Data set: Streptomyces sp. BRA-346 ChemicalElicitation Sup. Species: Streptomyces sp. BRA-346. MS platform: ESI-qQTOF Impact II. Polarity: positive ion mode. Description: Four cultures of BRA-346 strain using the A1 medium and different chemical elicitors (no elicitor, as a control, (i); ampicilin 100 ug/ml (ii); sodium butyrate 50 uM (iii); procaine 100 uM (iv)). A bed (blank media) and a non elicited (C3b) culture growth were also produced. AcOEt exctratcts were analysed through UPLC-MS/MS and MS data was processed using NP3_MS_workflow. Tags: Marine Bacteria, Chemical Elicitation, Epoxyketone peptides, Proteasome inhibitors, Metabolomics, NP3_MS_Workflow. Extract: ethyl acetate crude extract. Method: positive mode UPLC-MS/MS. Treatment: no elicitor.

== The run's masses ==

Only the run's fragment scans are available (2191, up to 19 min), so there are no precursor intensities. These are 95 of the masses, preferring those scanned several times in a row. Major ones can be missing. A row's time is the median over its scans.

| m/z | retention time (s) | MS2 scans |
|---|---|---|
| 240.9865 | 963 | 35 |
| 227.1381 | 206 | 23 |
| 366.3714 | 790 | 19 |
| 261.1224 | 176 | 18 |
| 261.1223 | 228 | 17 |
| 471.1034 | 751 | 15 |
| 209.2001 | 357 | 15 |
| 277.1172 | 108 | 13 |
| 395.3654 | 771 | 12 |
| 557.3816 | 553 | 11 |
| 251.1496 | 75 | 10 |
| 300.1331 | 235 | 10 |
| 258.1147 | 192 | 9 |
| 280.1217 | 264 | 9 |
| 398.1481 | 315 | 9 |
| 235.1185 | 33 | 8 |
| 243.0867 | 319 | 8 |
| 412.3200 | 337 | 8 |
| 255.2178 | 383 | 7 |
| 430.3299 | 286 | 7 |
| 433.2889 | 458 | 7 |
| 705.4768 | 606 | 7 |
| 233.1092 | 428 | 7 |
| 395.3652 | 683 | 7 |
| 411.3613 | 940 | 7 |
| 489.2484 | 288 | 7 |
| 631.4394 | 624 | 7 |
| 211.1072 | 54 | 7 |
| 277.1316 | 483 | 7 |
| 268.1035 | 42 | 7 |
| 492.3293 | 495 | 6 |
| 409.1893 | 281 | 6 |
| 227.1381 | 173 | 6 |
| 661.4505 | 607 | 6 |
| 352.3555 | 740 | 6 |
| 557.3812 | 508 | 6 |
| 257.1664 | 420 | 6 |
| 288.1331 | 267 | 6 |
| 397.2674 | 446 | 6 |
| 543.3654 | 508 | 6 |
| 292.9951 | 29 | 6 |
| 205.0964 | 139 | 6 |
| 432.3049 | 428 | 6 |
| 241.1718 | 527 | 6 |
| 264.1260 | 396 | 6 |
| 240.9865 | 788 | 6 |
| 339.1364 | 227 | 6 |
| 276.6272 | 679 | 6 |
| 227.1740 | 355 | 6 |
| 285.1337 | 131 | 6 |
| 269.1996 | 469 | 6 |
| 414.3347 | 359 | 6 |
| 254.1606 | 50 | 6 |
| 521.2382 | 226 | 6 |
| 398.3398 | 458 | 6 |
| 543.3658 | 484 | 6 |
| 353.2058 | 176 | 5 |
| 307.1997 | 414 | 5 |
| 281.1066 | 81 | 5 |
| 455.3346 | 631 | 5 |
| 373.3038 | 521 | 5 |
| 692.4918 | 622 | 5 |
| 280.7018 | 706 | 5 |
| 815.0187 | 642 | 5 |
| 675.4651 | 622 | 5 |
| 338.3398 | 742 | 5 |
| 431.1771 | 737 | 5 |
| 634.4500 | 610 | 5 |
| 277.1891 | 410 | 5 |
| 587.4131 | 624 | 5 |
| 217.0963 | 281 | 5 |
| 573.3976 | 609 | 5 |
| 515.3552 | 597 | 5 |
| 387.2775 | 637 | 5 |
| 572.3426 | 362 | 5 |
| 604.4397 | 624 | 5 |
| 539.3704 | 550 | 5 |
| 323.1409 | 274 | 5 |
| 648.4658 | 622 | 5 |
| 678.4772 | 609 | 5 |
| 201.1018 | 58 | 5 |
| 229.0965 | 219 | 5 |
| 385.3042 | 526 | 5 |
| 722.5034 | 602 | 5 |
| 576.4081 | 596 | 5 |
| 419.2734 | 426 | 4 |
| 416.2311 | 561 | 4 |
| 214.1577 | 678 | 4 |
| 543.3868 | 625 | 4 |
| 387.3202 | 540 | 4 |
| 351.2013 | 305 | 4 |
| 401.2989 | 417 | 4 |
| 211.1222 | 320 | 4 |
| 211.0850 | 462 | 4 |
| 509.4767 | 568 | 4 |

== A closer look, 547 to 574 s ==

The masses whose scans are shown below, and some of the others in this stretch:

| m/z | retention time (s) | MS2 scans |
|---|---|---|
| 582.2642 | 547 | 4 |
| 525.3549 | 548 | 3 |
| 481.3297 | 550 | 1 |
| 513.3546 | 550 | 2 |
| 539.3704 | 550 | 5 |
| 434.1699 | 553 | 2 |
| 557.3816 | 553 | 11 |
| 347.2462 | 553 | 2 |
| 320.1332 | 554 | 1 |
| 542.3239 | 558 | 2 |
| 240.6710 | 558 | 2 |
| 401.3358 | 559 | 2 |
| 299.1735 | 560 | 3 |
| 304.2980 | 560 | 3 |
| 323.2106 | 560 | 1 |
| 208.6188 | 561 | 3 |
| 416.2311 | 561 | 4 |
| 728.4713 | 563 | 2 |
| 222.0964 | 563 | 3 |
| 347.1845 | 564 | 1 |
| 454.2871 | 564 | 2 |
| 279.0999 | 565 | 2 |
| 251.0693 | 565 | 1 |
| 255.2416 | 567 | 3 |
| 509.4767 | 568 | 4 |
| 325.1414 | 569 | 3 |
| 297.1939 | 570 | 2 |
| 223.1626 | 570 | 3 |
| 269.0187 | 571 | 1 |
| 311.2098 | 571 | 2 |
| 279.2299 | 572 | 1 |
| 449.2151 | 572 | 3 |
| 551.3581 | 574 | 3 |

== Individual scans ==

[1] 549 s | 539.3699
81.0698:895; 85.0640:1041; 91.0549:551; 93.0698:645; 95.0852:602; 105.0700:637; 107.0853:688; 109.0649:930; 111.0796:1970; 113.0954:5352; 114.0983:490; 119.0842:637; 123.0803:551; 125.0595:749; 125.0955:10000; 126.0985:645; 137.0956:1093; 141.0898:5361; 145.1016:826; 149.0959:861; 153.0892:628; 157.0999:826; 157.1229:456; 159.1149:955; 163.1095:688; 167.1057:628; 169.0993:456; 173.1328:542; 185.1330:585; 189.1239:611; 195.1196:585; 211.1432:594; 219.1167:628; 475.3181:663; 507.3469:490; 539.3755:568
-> Ion formula C34H51O5+; adduct and structure open.
Peak formulas, by exact mass:
  81.0698 = C6H9+
  85.0640 = C5H9O+
  93.0698 = C7H9+
  95.0852 = C7H11+
  105.0700 = C8H9+
  107.0853 = C8H11+
  109.0649 = C7H9O+
  111.0796 = C7H11O+
  113.0954 = C7H13O+
  119.0842 = C9H11+
  123.0803 = C8H11O+
  125.0595 = C7H9O2+
  125.0955 = C8H13O+
  137.0956 = C9H13O+
  141.0898 = C8H13O2+
  149.0959 = C10H13O+
  157.0999 = C12H13+
  167.1057 = C10H15O2+
  219.1167 = C17H15+
  475.3181 = C32H43O3+
  507.3469 = C33H47O4+ (CH4O lost)
  539.3755 = precursor

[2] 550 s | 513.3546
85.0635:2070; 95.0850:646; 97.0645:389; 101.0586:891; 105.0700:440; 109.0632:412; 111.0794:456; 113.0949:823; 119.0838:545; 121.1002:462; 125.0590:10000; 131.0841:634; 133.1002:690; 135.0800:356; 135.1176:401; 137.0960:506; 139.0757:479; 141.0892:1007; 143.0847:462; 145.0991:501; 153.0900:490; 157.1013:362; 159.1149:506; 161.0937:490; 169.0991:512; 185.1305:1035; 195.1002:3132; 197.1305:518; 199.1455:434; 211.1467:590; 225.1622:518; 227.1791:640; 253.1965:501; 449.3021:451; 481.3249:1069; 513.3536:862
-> Ion formula C32H49O5+; adduct and structure open.
Peak formulas, by exact mass:
  85.0635 = C5H9O+
  95.0850 = C7H11+
  101.0586 = C5H9O2+
  105.0700 = C8H9+
  111.0794 = C7H11O+
  113.0949 = C7H13O+
  121.1002 = C9H13+
  125.0590 = C7H9O2+
  131.0841 = C10H11+
  133.1002 = C10H13+
  137.0960 = C9H13O+
  139.0757 = C8H11O2+
  143.0847 = C11H11+
  153.0900 = C9H13O2+
  185.1305 = C14H17+
  195.1002 = C11H15O3+
  197.1305 = C15H17+
  211.1467 = C16H19+
  225.1622 = C17H21+
  227.1791 = C17H23+
  449.3021 = C30H41O3+
  513.3536 = precursor

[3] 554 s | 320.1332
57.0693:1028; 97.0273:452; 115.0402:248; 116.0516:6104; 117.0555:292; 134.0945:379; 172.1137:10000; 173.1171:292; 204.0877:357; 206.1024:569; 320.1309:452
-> Formula candidates: C14H26NO3S2+, score 0.81. The first would be C14H25NO3S2 as [M+H]+. Under C14H26NO3S2+: assigned ions: 206.1024 C9H20NS2+, 172.1137 C9H18NS+, 116.0516 C5H10NS+, 97.0273 C5H5O2+, 57.0693 C4H9+. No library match.

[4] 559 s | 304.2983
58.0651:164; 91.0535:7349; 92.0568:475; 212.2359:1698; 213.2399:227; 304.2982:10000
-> Benzododecinium, CCCCCCCCCCCC[N+](C)(C)Cc1ccccc1 or a close isomer (C21H38N, [M]+). Likely class: Benzene and substituted derivatives.
Peak formulas, by exact mass:
  91.0535 = C7H7+
  212.2359 = C14H30N+ (C7H8 lost)
  304.2982 = precursor

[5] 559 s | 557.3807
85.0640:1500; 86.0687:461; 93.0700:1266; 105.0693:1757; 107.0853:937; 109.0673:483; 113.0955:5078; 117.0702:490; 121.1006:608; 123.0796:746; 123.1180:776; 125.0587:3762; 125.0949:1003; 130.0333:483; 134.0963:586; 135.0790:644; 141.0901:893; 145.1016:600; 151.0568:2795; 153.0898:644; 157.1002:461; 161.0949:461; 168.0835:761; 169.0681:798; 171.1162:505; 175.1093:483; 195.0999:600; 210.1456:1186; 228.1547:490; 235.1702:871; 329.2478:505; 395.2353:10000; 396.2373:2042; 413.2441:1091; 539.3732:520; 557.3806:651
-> Tentative composition C34H53O6+. Much of the strong signal is not assigned to this ion.

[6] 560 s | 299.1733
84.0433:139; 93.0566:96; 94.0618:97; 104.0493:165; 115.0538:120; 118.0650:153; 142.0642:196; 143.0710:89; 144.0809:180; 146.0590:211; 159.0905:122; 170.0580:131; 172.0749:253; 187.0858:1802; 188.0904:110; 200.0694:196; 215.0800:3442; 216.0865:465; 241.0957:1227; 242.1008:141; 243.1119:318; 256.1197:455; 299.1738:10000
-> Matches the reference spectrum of 6PPD-quinone. Formula C18H22N2O2, ion [M+H]+, structure CC(C)CC(C)NC1=CC(=O)C(Nc2ccccc2)=CC1=O.
Peak formulas, by exact mass:
  172.0749 = C11H10NO+
  187.0858 = C11H11N2O+
  200.0694 = C12H10NO2+ (C6H13N lost)
  215.0800 = C12H11N2O2+ (C6H12 lost)
  241.0957 = C14H13N2O2+ from *C(C)NC1=CC(=O)C(Nc2ccccc2)=CC1=O
  243.1119 = C14H15N2O2+ from *C(C)NC1=CC(=O)C(Nc2ccccc2)=CC1=O
  256.1197 = C15H16N2O2+•
  299.1738 = precursor

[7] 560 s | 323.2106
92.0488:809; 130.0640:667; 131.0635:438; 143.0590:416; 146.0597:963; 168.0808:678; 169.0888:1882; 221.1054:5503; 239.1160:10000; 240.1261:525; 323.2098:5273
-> Tentative composition C21H27N2O+.
Peak formulas, by exact mass:
  92.0488 = C6H6N+
  130.0640 = C9H8N+
  143.0590 = C9H7N2+
  146.0597 = C9H8NO+
  168.0808 = C12H10N+
  169.0888 = C12H11N+•
  221.1054 = C15H13N2+
  239.1160 = C15H15N2O+ (C6H12 lost)
  323.2098 = precursor

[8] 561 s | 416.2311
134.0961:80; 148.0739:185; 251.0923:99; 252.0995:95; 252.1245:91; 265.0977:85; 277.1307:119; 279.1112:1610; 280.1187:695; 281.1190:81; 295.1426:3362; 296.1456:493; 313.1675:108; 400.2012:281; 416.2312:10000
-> Likely formula C26H29N3O2 ([M+H]+, ion C26H30N3O2+). Likely class: Benzene and substituted derivatives.
Structure candidates for C26H29N3O2 [M+H]+, most likely first:
  Crystal violet lactone, CN(C)c1ccc(C2(c3ccc(N(C)C)cc3)OC(=O)c3cc(N(C)C)ccc32)cc1 0.43
  CN(C)c1ccc(-c2cc3c(cc2N(C)C)C(=O)OC3c2ccc(N(C)C)cc2)cc1 0.04
  other 0.53
Peak formulas, by exact mass:
  279.1112 = C17H15N2O2+
  280.1187 = C17H16N2O2+•
  295.1426 = C18H19N2O2+
  400.2012 = C25H26N3O2+ (CH4 lost)
  416.2312 = precursor

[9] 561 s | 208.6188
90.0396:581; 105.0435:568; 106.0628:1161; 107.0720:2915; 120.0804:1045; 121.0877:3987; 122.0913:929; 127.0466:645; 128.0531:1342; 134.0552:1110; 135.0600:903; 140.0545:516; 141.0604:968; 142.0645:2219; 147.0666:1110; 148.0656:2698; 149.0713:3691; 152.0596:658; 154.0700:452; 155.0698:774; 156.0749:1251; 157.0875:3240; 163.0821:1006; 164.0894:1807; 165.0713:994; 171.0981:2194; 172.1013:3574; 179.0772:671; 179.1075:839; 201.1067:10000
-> Formula: undetermined. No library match.

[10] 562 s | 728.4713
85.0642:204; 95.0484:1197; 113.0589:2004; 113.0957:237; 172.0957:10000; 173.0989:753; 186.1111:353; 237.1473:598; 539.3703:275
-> Formula candidates: C37H71NNaO9S+, score 0.38; C42H66NO9+, score 0.26; C39H70NO9S+, score 0.08. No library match.

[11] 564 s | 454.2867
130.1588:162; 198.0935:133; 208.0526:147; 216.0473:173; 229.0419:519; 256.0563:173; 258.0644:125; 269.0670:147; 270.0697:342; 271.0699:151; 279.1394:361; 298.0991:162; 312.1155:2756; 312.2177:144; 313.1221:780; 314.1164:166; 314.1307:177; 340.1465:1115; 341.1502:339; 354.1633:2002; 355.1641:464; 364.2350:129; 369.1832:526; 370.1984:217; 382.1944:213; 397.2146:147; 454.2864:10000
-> Fragments with one fitting formula: 130.1588 C8H20N+. Formula candidates: C27H40N3OS+, score 0.11. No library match.

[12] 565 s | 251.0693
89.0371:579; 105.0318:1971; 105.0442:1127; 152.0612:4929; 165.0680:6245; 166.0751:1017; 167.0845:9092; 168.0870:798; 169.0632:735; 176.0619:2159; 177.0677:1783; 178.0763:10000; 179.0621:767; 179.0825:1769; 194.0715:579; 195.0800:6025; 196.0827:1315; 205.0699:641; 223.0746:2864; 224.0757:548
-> Likely formula C16H10O3 ([M+H]+, ion C16H11O3+).
Structure candidates for C16H10O3 [M+H]+, most likely first:
  2-oxo-3-phenylchromene-6-carbaldehyde, O=Cc1ccc2oc(=O)c(-c3ccccc3)cc2c1 0.12
  2-oxo-3-phenylchromene-7-carbaldehyde, O=Cc1ccc2cc(-c3ccccc3)c(=O)oc2c1 0.07
  4-(2-oxochromen-3-yl)benzaldehyde, O=Cc1ccc(-c2cc3ccccc3oc2=O)cc1 0.06
  2-oxo-3-phenylchromene-4-carbaldehyde, O=Cc1c(-c2ccccc2)c(=O)oc2ccccc12 0.05
  2,3-Diphenylmaleic anhydride, O=C1OC(=O)C(c2ccccc2)=C1c1ccccc1 0.04
  other 0.66
Peak formulas, by exact mass:
  152.0612 = C12H8+•
  167.0845 = C13H11+ (C3O3 lost)
  169.0632 = C12H9O+ (C4H2O2 lost)
  176.0619 = C14H8+•
  178.0763 = C14H10+•
  195.0800 = C14H11O+ (C2O2 lost)
  223.0746 = C15H11O2+ (CO lost)

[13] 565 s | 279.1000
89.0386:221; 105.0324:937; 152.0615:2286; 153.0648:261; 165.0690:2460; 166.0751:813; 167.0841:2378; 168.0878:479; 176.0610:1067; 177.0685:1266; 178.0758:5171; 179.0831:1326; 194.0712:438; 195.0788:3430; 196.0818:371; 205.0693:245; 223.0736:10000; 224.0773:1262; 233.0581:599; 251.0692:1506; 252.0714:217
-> Ion formula C18H15O3+; adduct and structure open.
Structure candidates for C18H14O3 [M+H]+, most likely first:
  2-ethoxy-3-phenylnaphthalene-1,4-dione, CCOC1=C(c2ccccc2)C(=O)c2ccccc2C1=O 0.29
  other 0.71
Peak formulas, by exact mass:
  105.0324 = C7H5O+
  152.0615 = C12H8+•
  165.0690 = C13H9+
  167.0841 = C13H11+
  176.0610 = C14H8+•
  177.0685 = C14H9+
  178.0758 = C14H10+•
  195.0788 = C14H11O+ (C4H4O2 lost)
  223.0736 = C15H11O2+ (C3H4O lost)
  233.0581 = C16H9O2+ (C2H6O lost)
  251.0692 = C16H11O3+ (C2H4 lost)

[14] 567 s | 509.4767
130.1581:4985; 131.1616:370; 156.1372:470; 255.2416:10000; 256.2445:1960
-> Ion formula C30H61N4O2+; adduct and structure open.
Peak formulas, by exact mass:
  130.1581 = C8H20N+
  156.1372 = C9H18NO+
  255.2416 = C15H31N2O+

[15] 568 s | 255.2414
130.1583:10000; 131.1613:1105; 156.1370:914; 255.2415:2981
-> Likely formula C15H30N2O ([M+H]+, ion C15H31N2O+). Likely class: Organic carbonic acids and derivatives.
Structure candidates for C15H30N2O [M+H]+, most likely first:
  1,1-dibutyl-3-cyclohexylurea, CCCCN(CCCC)C(=O)NC1CCCCC1 0.32
  3-cyclohexyl-1,1-bis(2-methylpropyl)urea, CC(C)CN(CC(C)C)C(=O)NC1CCCCC1 0.17
  other 0.51
Peak formulas, by exact mass:
  130.1583 = C8H20N+
  156.1370 = C9H18NO+ (C6H13N lost)
  255.2415 = precursor

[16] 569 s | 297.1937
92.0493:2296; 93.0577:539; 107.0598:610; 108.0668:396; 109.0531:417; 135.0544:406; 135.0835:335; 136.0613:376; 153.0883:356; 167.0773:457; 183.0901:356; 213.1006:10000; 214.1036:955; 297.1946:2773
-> Ion formula C19H25N2O+; adduct and structure open.
Peak formulas, by exact mass:
  92.0493 = C6H6N+
  107.0598 = C6H7N2+
  135.0544 = C7H7N2O+
  213.1006 = C13H13N2O+ (C6H12 lost)
  297.1946 = precursor

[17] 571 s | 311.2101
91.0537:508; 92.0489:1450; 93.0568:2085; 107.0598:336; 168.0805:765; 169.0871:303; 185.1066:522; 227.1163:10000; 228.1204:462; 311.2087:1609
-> Ion formula C20H27N2O+; adduct and structure open. Likely class: Organonitrogen compounds.
Peak formulas, by exact mass:
  91.0537 = C7H7+
  92.0489 = C6H6N+
  93.0568 = C6H7N+•
  168.0805 = C12H10N+
  185.1066 = C12H13N2+
  227.1163 = C14H15N2O+ (C6H12 lost)
  311.2087 = precursor

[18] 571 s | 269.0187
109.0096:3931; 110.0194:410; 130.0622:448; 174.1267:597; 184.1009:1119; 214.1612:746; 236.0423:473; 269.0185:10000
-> Tentative composition C14H9N2S2+.
Structure candidates for C14H8N2S2 [M+H]+, most likely first:
  2-(1,3-benzothiazol-2-yl)-1,3-benzothiazole, c1ccc2sc(-c3nc4ccccc4s3)nc2c1 0.27
  other 0.73
Peak formulas, by exact mass:
  109.0096 = C6H5S+
  269.0185 = precursor

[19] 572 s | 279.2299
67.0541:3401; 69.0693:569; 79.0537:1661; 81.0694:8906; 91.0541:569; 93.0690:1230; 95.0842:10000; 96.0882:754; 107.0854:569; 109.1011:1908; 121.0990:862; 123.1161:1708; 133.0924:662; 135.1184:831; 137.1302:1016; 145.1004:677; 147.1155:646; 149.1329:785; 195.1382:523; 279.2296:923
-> Ion formula C18H31O2+; adduct and structure open.
Peak formulas, by exact mass:
  67.0541 = C5H7+
  69.0693 = C5H9+
  79.0537 = C6H7+
  81.0694 = C6H9+
  91.0541 = C7H7+
  93.0690 = C7H9+
  95.0842 = C7H11+
  107.0854 = C8H11+
  109.1011 = C8H13+
  123.1161 = C9H15+
  145.1004 = C11H13+
  147.1155 = C11H15+
  195.1382 = C12H19O2+ (C6H12 lost)
  279.2296 = precursor

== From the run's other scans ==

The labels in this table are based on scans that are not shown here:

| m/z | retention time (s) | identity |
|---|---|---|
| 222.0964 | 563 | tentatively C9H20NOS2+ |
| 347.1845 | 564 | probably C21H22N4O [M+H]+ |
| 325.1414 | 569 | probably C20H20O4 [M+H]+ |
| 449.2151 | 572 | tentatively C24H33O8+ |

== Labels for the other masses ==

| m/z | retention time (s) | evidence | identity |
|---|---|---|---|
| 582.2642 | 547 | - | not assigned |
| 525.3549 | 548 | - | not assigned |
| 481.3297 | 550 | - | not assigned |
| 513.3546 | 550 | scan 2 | C32H49O5+ |
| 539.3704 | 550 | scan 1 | C34H51O5+ |
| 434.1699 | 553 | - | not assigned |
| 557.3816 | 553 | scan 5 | tentatively C34H53O6+ (the spectrum may be mixed) |
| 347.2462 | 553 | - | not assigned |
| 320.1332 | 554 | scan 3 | not assigned |
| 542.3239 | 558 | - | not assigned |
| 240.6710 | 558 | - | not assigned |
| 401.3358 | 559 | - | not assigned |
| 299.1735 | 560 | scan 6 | putatively 6PPD-quinone, C18H22N2O2 [M+H]+, usually a lab contaminant |
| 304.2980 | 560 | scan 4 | Benzododecinium or an isomer, C21H38N [M]+, usually a lab contaminant |
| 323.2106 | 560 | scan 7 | tentatively C21H27N2O+ |
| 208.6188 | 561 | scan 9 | not assigned |
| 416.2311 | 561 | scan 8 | probably C26H29N3O2 [M+H]+ |
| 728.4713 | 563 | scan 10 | not assigned |
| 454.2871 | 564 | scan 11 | not assigned |
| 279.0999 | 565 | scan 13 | C18H15O3+ |
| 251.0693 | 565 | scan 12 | probably C16H10O3 [M+H]+ |
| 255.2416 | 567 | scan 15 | probably C15H30N2O [M+H]+ |
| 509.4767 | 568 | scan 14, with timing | probably [2M+H]+ of the molecule that gives 255.2416 (C15H30N2O) |
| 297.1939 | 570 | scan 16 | C19H25N2O+ |
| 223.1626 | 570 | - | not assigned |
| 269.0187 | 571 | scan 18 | tentatively C14H9N2S2+ |
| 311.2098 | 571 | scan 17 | C20H27N2O+ |
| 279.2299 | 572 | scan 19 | C18H31O2+ |
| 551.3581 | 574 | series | likely a PEG-type polymer or detergent, in a series with steps of C2H4O |

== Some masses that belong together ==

- At 567 s, 2 masses probably come from one molecule, C15H30N2O: 255.2416 [M+H]+ and 509.4767 [2M+H]+.